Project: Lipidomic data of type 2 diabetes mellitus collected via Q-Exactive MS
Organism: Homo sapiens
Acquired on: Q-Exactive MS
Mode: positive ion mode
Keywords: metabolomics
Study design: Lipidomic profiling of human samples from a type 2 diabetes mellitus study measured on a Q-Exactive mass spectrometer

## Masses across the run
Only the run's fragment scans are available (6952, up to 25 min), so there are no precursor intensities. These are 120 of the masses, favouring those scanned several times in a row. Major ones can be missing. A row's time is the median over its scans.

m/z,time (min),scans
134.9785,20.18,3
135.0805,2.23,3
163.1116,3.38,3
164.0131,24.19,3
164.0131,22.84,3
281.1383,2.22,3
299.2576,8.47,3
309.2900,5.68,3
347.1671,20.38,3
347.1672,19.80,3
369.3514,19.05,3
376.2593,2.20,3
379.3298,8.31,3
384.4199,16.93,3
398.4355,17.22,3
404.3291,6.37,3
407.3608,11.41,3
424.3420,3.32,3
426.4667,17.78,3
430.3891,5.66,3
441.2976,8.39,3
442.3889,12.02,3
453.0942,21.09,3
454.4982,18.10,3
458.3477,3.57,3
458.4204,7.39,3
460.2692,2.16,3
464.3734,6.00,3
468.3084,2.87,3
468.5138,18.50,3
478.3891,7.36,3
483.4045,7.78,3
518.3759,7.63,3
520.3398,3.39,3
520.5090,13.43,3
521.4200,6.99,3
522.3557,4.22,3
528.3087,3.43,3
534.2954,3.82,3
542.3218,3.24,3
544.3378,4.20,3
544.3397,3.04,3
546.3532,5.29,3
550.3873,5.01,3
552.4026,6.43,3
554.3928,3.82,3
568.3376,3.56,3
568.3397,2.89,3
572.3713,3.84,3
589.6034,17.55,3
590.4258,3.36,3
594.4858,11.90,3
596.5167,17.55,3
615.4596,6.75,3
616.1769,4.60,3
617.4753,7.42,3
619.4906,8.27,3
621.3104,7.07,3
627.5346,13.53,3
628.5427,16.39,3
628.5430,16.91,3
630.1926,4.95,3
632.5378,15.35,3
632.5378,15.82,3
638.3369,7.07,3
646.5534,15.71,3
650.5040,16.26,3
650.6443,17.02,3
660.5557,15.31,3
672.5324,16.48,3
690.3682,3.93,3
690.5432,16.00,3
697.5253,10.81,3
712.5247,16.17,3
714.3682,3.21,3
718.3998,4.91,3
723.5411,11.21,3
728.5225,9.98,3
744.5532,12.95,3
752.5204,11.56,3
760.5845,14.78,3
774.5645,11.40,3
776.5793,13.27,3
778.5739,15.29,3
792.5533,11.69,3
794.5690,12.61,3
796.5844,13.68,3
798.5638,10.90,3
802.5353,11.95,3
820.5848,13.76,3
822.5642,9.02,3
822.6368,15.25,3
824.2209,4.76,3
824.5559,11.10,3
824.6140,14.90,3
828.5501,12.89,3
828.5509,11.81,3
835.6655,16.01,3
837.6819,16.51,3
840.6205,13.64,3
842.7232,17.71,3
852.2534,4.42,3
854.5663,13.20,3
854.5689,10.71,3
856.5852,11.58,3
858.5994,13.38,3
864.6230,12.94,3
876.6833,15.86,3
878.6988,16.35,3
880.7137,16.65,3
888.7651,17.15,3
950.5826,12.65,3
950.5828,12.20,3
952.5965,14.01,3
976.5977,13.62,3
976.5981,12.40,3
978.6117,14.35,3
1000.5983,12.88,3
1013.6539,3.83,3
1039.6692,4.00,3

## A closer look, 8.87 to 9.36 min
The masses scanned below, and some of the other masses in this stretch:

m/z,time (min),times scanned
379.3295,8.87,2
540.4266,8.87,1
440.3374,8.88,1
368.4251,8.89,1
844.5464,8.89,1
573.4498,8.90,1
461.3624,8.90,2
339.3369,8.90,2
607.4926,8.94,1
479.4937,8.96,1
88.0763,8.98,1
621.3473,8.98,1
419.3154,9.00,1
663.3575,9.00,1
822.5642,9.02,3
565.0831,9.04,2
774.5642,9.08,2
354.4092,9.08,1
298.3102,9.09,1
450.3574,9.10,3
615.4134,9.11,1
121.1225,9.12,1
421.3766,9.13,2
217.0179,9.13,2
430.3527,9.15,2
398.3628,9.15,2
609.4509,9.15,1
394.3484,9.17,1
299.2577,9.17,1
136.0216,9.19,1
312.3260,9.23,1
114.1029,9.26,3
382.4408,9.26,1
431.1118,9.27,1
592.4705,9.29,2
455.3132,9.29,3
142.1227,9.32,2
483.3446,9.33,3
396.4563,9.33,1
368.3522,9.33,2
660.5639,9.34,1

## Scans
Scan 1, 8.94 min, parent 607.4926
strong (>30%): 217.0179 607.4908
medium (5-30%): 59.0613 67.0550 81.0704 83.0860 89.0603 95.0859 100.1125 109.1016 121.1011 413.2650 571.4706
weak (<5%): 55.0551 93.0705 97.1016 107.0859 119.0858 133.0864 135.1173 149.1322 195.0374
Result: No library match. Formula: undetermined. Fragments with one fitting formula: 135.1173 C10H15+, 133.0864 C6H13O3+, 121.1011 C9H13+, 119.0858 C9H11+, 109.1016 C8H13+, 107.0859 C8H11+, 100.1125 C6H14N+, 97.1016 C7H13+, 95.0859 C7H11+, 93.0705 C7H9+, 89.0603 C4H9O2+, 83.0860 C6H11+, 81.0704 C6H9+. Possible markers: 89.0603 (polyethylene glycol unit).

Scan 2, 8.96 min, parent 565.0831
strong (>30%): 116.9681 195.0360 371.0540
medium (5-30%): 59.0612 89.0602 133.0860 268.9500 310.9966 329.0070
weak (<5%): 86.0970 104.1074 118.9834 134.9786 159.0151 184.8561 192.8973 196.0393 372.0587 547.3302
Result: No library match. Formula: undetermined. Fragments with one fitting formula: 133.0860 C6H13O3+, 89.0602 C4H9O2+.

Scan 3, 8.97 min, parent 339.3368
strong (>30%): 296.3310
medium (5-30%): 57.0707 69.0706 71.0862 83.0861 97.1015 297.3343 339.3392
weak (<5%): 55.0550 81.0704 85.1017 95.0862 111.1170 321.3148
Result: Composition C21H43N2O+; not identified further.

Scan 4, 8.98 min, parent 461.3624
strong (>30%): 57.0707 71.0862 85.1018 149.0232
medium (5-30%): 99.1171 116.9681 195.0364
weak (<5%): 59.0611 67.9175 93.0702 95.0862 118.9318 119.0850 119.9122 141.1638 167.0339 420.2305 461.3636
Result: Tentatively CC(C)CCCCCCCCOC(=O)c1ccccc1C(=O)OCCCCCCCC(C)C or a related isomer (C29H48O4, [M+H]+). (p = 0.51).
Possible structures for C29H48O4 [M+H]+ (probability): CC(C)CCCCCCCCOC(=O)c1ccccc1C(=O)OCCCCCCCC(C)C, p=0.16; 1-O-decyl 2-O-undecyl benzene-1,2-dicarboxylate, CCCCCCCCCCCOC(=O)c1ccccc1C(=O)OCCCCCCCCCC, p=0.08; CC(C)CCCCCCCCCCOC(=O)c1ccccc1C(=O)OCCCCCC(C)C, p=0.05; 1-O-decyl 2-O-(9-methyldecyl) benzene-1,2-dicarboxylate, CCCCCCCCCCOC(=O)c1ccccc1C(=O)OCCCCCCCCC(C)C, p=0.04; 2-O-(8-methylnonyl) 1-O-undecyl benzene-1,2-dicarboxylate, CCCCCCCCCCCOC(=O)c1ccccc1C(=O)OCCCCCCCC(C)C, p=0.03; other, p=0.64
Assigned peaks: 57.0707 C4H9+; 71.0862 C5H11+; 85.1018 C6H13+; 99.1171 C7H15+; 149.0232 C8H5O3+; 167.0339 C8H7O4+; 461.3636 precursor

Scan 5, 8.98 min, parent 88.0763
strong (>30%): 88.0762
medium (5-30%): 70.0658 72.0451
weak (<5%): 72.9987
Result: Likely formula C4H9NO ([M+H]+, ion C4H10NO+). (p = 0.83).
Assigned peaks: 70.0658 C4H8N+ (H2O lost); 72.0451 C3H6NO+ (CH4 lost); 88.0762 precursor

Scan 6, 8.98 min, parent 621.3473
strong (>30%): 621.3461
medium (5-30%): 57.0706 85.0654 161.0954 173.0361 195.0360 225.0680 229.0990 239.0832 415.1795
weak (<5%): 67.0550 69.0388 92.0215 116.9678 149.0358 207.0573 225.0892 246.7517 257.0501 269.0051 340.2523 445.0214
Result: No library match. Formula: undetermined. Fragments with one fitting formula: 85.0654 C5H9O+, 57.0706 C4H9+.

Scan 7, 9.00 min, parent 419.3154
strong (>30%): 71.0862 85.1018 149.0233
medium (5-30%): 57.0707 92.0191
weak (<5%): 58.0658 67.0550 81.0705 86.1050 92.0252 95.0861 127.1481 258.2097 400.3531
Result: Likely formula C26H42O4 ([M+H]+, ion C26H43O4+). (p = 0.97).
Assigned peaks: 57.0707 C4H9+; 71.0862 C5H11+; 85.1018 C6H13+; 149.0233 C8H5O3+

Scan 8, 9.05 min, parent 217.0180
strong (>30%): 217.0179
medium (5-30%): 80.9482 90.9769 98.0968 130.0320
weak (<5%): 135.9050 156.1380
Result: Likely inorganic or metal-containing ion. (p = 0.80)

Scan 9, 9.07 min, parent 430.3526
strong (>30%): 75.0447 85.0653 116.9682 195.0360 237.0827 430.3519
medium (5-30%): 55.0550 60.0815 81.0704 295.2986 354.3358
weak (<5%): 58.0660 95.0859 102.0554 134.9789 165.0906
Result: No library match. Formula: undetermined. Fragments with one fitting formula: 85.0653 C5H9O+, 81.0704 C6H9+, 75.0447 C3H7O2+, 60.0815 C3H10N+.

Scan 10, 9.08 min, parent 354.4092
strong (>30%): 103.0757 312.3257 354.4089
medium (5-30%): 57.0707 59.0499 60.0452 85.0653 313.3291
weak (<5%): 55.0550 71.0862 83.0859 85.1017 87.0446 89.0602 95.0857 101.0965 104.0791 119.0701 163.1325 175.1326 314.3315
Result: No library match. Formula: undetermined. Fragments with one fitting formula: 103.0757 C5H11O2+, 87.0446 C4H7O2+, 85.0653 C5H9O+, 71.0862 C5H11+.

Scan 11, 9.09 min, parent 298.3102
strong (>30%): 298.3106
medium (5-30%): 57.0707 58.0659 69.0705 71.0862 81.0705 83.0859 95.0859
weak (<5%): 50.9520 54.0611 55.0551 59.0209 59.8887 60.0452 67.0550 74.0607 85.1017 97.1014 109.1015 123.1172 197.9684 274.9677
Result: Likely formula C19H39NO ([M+H]+, ion C19H40NO+). (p = 0.81).
Assigned peaks: 55.0551 C4H7+; 57.0707 C4H9+; 58.0659 C3H8N+; 60.0452 C2H6NO+; 67.0550 C5H7+; 69.0705 C5H9+; 71.0862 C5H11+; 74.0607 C3H8NO+; 81.0705 C6H9+; 83.0859 C6H11+; 85.1017 C6H13+; 95.0859 C7H11+; 97.1014 C7H13+; 109.1015 C8H13+; 123.1172 C9H15+; 298.3106 precursor

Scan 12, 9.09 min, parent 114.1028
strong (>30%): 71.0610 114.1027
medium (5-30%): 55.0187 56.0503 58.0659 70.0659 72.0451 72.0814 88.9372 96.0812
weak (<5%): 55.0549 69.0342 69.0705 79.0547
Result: Likely formula C5H11N3 ([M+H]+, ion C5H12N3+). (p = 0.73).
Assigned peaks: 56.0503 C3H6N+ (C2H6N2 lost); 58.0659 C3H8N+ (C2H4N2 lost); 70.0659 C4H8N+ (CH4N2 lost); 71.0610 C3H7N2+ (C2H5N lost); 72.0814 C4H10N+ (CH2N2 lost); 114.1027 precursor

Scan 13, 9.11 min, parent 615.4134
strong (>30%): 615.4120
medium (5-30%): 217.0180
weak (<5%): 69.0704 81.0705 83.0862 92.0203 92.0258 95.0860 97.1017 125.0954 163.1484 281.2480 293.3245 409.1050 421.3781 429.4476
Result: Composition C37H56N2NaO4+; not identified further. This ion alone may not settle the call.

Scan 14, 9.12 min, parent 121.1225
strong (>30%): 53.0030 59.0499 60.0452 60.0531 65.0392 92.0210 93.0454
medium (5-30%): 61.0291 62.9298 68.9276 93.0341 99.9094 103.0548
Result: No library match. Formula: undetermined.

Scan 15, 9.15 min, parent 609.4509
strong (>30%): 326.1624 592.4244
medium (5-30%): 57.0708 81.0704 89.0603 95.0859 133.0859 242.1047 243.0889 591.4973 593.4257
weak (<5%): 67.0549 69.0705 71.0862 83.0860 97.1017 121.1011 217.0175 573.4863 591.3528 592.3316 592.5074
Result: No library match. Formula: undetermined. Fragments with one fitting formula: 133.0859 C6H13O3+, 95.0859 C7H11+, 89.0603 C4H9O2+, 81.0704 C6H9+.

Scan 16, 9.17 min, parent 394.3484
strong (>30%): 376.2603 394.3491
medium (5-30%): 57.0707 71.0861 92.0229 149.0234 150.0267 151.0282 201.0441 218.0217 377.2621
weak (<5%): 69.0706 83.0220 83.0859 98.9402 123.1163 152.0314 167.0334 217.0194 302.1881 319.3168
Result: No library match. Formula: undetermined. Fragments with one fitting formula: 149.0234 C8H5O3+, 83.0859 C6H11+, 71.0861 C5H11+, 69.0706 C5H9+. Possible markers: 149.0234 (phthalate).

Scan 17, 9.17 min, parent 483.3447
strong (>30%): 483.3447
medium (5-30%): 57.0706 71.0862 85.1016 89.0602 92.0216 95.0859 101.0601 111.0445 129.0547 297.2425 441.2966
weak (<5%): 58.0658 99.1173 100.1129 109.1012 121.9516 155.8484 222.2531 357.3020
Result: Likely formula C29H48O4 ([M+Na]+, ion C29H48NaO4+). (p = 0.87). Likely class: Benzene and substituted derivatives. This ion alone may not settle the call.
Assigned peaks: 57.0706 C4H9+; 71.0862 C5H11+; 85.1016 C6H13+; 95.0859 C7H11+; 99.1173 C7H15+; 101.0601 C5H9O2+; 109.1012 C8H13+; 111.0445 C6H7O2+; 129.0547 C6H9O3+; 297.2425 C18H33O3+ (C11H15NaO lost); 357.3020 C21H41O4+ (C8H7Na lost); 483.3447 precursor

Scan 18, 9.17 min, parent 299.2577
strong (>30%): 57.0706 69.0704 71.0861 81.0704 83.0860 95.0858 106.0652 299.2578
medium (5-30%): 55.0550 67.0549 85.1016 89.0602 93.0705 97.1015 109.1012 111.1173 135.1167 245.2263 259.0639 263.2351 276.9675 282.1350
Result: Composition C18H35O3+; not identified further. (p = 1.00).
Possible structures (probability): FA 18:1+1O, CCCCCCCCC1OC1CCCCCCCC(=O)O as [M+H]+, p=0.25; 9,10-Dihydroxystearic acid, CCCCCCCCC(O)C(O)CCCCCCCC(=O)O as [M+H-H2O]+, p=0.05; other, p=0.70
Assigned peaks: 55.0550 C4H7+; 57.0706 C4H9+; 67.0549 C5H7+; 69.0704 C5H9+; 71.0861 C5H11+; 81.0704 C6H9+; 83.0860 C6H11+; 85.1016 C6H13+; 93.0705 C7H9+; 95.0858 C7H11+; 97.1015 C7H13+; 109.1012 C8H13+ (C10H22O3 lost); 111.1173 C8H15+ (C10H20O3 lost); 135.1167 C10H15+; 245.2263 C18H29+ (3 H2O lost); 299.2578 precursor

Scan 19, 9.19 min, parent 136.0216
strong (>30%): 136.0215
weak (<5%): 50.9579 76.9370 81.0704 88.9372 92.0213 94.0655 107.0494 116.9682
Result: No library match. Formula: undetermined.

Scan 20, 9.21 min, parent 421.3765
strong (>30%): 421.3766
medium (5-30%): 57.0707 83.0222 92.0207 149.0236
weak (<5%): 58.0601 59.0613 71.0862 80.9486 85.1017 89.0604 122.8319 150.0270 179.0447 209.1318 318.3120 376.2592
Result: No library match. Formula: undetermined. Fragments with one fitting formula: 89.0604 C4H9O2+, 85.1017 C6H13+, 71.0862 C5H11+. Possible markers: 89.0604 (polyethylene glycol unit).

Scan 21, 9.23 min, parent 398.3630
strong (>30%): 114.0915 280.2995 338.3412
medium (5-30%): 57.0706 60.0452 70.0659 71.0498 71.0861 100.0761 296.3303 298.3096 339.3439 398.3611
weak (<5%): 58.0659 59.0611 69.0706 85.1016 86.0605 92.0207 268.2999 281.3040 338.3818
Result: Likely formula C24H47NO3 ([M+H]+, ion C24H48NO3+). (p = 0.86).
Assigned peaks: 57.0706 C4H9+; 58.0659 C3H8N+; 60.0452 C2H6NO+; 70.0659 C4H8N+; 71.0498 C4H7O+; 71.0861 C5H11+; 85.1016 C6H13+; 100.0761 C5H10NO+; 114.0915 C6H12NO+; 398.3611 precursor

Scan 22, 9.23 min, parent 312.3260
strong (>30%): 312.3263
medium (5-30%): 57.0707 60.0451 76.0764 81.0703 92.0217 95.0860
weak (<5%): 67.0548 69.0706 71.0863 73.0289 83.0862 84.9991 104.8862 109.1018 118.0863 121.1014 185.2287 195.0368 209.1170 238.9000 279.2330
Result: Likely formula C20H41NO ([M+H]+, ion C20H42NO+). (p = 0.79).
Possible structures for C20H41NO [M+H]+ (probability): N-octadecylacetamide, CCCCCCCCCCCCCCCCCCNC(C)=O, p=0.27; other, p=0.73
Assigned peaks: 57.0707 C4H9+; 60.0451 C2H6NO+; 67.0548 C5H7+; 69.0706 C5H9+; 71.0863 C5H11+; 76.0764 C3H10NO+; 81.0703 C6H9+; 83.0862 C6H11+; 95.0860 C7H11+; 109.1018 C8H13+; 121.1014 C9H13+; 312.3263 precursor

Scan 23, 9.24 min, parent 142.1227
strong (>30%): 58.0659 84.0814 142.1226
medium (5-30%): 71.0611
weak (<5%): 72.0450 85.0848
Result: Likely formula C8H15NO ([M+H]+, ion C8H16NO+). (p = 0.72).
Assigned peaks: 58.0659 C3H8N+ (C5H8O lost); 72.0450 C3H6NO+ (C5H10 lost); 84.0814 C5H10N+ (C3H6O lost); 142.1226 precursor

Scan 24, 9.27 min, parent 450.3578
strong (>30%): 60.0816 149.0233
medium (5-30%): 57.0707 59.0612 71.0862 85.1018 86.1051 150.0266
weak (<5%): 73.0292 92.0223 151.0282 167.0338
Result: Tentative composition C27H48NO4+. This ion alone may not settle the call. (p = 0.90).
Assigned peaks: 57.0707 C4H9+; 71.0862 C5H11+; 85.1018 C6H13+; 149.0233 C8H5O3+

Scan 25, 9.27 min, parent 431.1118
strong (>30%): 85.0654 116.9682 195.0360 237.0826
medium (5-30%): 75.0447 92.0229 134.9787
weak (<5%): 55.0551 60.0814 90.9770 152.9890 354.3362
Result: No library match. Formula: undetermined. Fragments with one fitting formula: 85.0654 C5H9O+, 75.0447 C3H7O2+.

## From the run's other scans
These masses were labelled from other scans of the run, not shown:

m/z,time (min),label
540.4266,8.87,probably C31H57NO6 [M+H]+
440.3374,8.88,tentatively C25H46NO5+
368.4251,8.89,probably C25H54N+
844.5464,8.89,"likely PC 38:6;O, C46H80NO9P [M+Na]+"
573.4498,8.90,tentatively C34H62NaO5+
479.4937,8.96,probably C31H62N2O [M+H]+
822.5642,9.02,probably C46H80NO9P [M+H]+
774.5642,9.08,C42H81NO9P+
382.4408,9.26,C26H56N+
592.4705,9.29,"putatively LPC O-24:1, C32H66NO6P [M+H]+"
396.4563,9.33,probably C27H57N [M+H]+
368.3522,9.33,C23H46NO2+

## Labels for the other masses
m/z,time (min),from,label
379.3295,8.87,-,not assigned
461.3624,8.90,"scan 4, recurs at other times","tentatively CC(C)CCCCCCCCOC(=O)c1ccccc1C(=O)OCCCCCCCC(C)C or an isomer, C29H48O4 [M+H]+, usually a lab contaminant (perhaps background, or a peak's tail)"
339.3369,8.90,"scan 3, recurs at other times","probably C21H43N2O+ (perhaps background, or a peak's tail)"
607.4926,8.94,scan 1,not assigned
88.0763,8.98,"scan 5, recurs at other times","probably C4H9NO [M+H]+ (perhaps background, or a peak's tail)"
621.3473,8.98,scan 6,not assigned
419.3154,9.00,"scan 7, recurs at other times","probably C26H42O4 [M+H]+ (perhaps background, or a peak's tail)"
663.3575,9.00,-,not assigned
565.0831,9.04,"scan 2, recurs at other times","not assigned (perhaps background, or a peak's tail)"
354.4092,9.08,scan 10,not assigned
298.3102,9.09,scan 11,probably C19H39NO [M+H]+
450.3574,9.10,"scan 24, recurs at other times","tentatively C27H48NO4+ (perhaps background, or a peak's tail)"
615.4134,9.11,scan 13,probably C37H56N2NaO4+
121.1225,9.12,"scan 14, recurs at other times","not assigned (perhaps background, or a peak's tail)"
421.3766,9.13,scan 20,not assigned
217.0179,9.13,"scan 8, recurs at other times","probably an inorganic or metal-containing ion (perhaps background, or a peak's tail)"
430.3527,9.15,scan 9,not assigned
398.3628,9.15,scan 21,probably C24H47NO3 [M+H]+
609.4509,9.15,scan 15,not assigned
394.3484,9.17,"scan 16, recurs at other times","not assigned (perhaps background, or a peak's tail)"
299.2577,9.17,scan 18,C18H35O3+
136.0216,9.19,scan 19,not assigned
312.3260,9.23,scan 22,probably C20H41NO [M+H]+
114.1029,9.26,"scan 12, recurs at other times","probably C5H11N3 [M+H]+ (perhaps background, or a peak's tail)"
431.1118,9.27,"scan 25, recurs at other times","not assigned (perhaps background, or a peak's tail)"
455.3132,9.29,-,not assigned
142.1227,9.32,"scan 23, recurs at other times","probably C8H15NO [M+H]+ (perhaps background, or a peak's tail)"
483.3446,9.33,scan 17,probably C29H48O4 [M+Na]+
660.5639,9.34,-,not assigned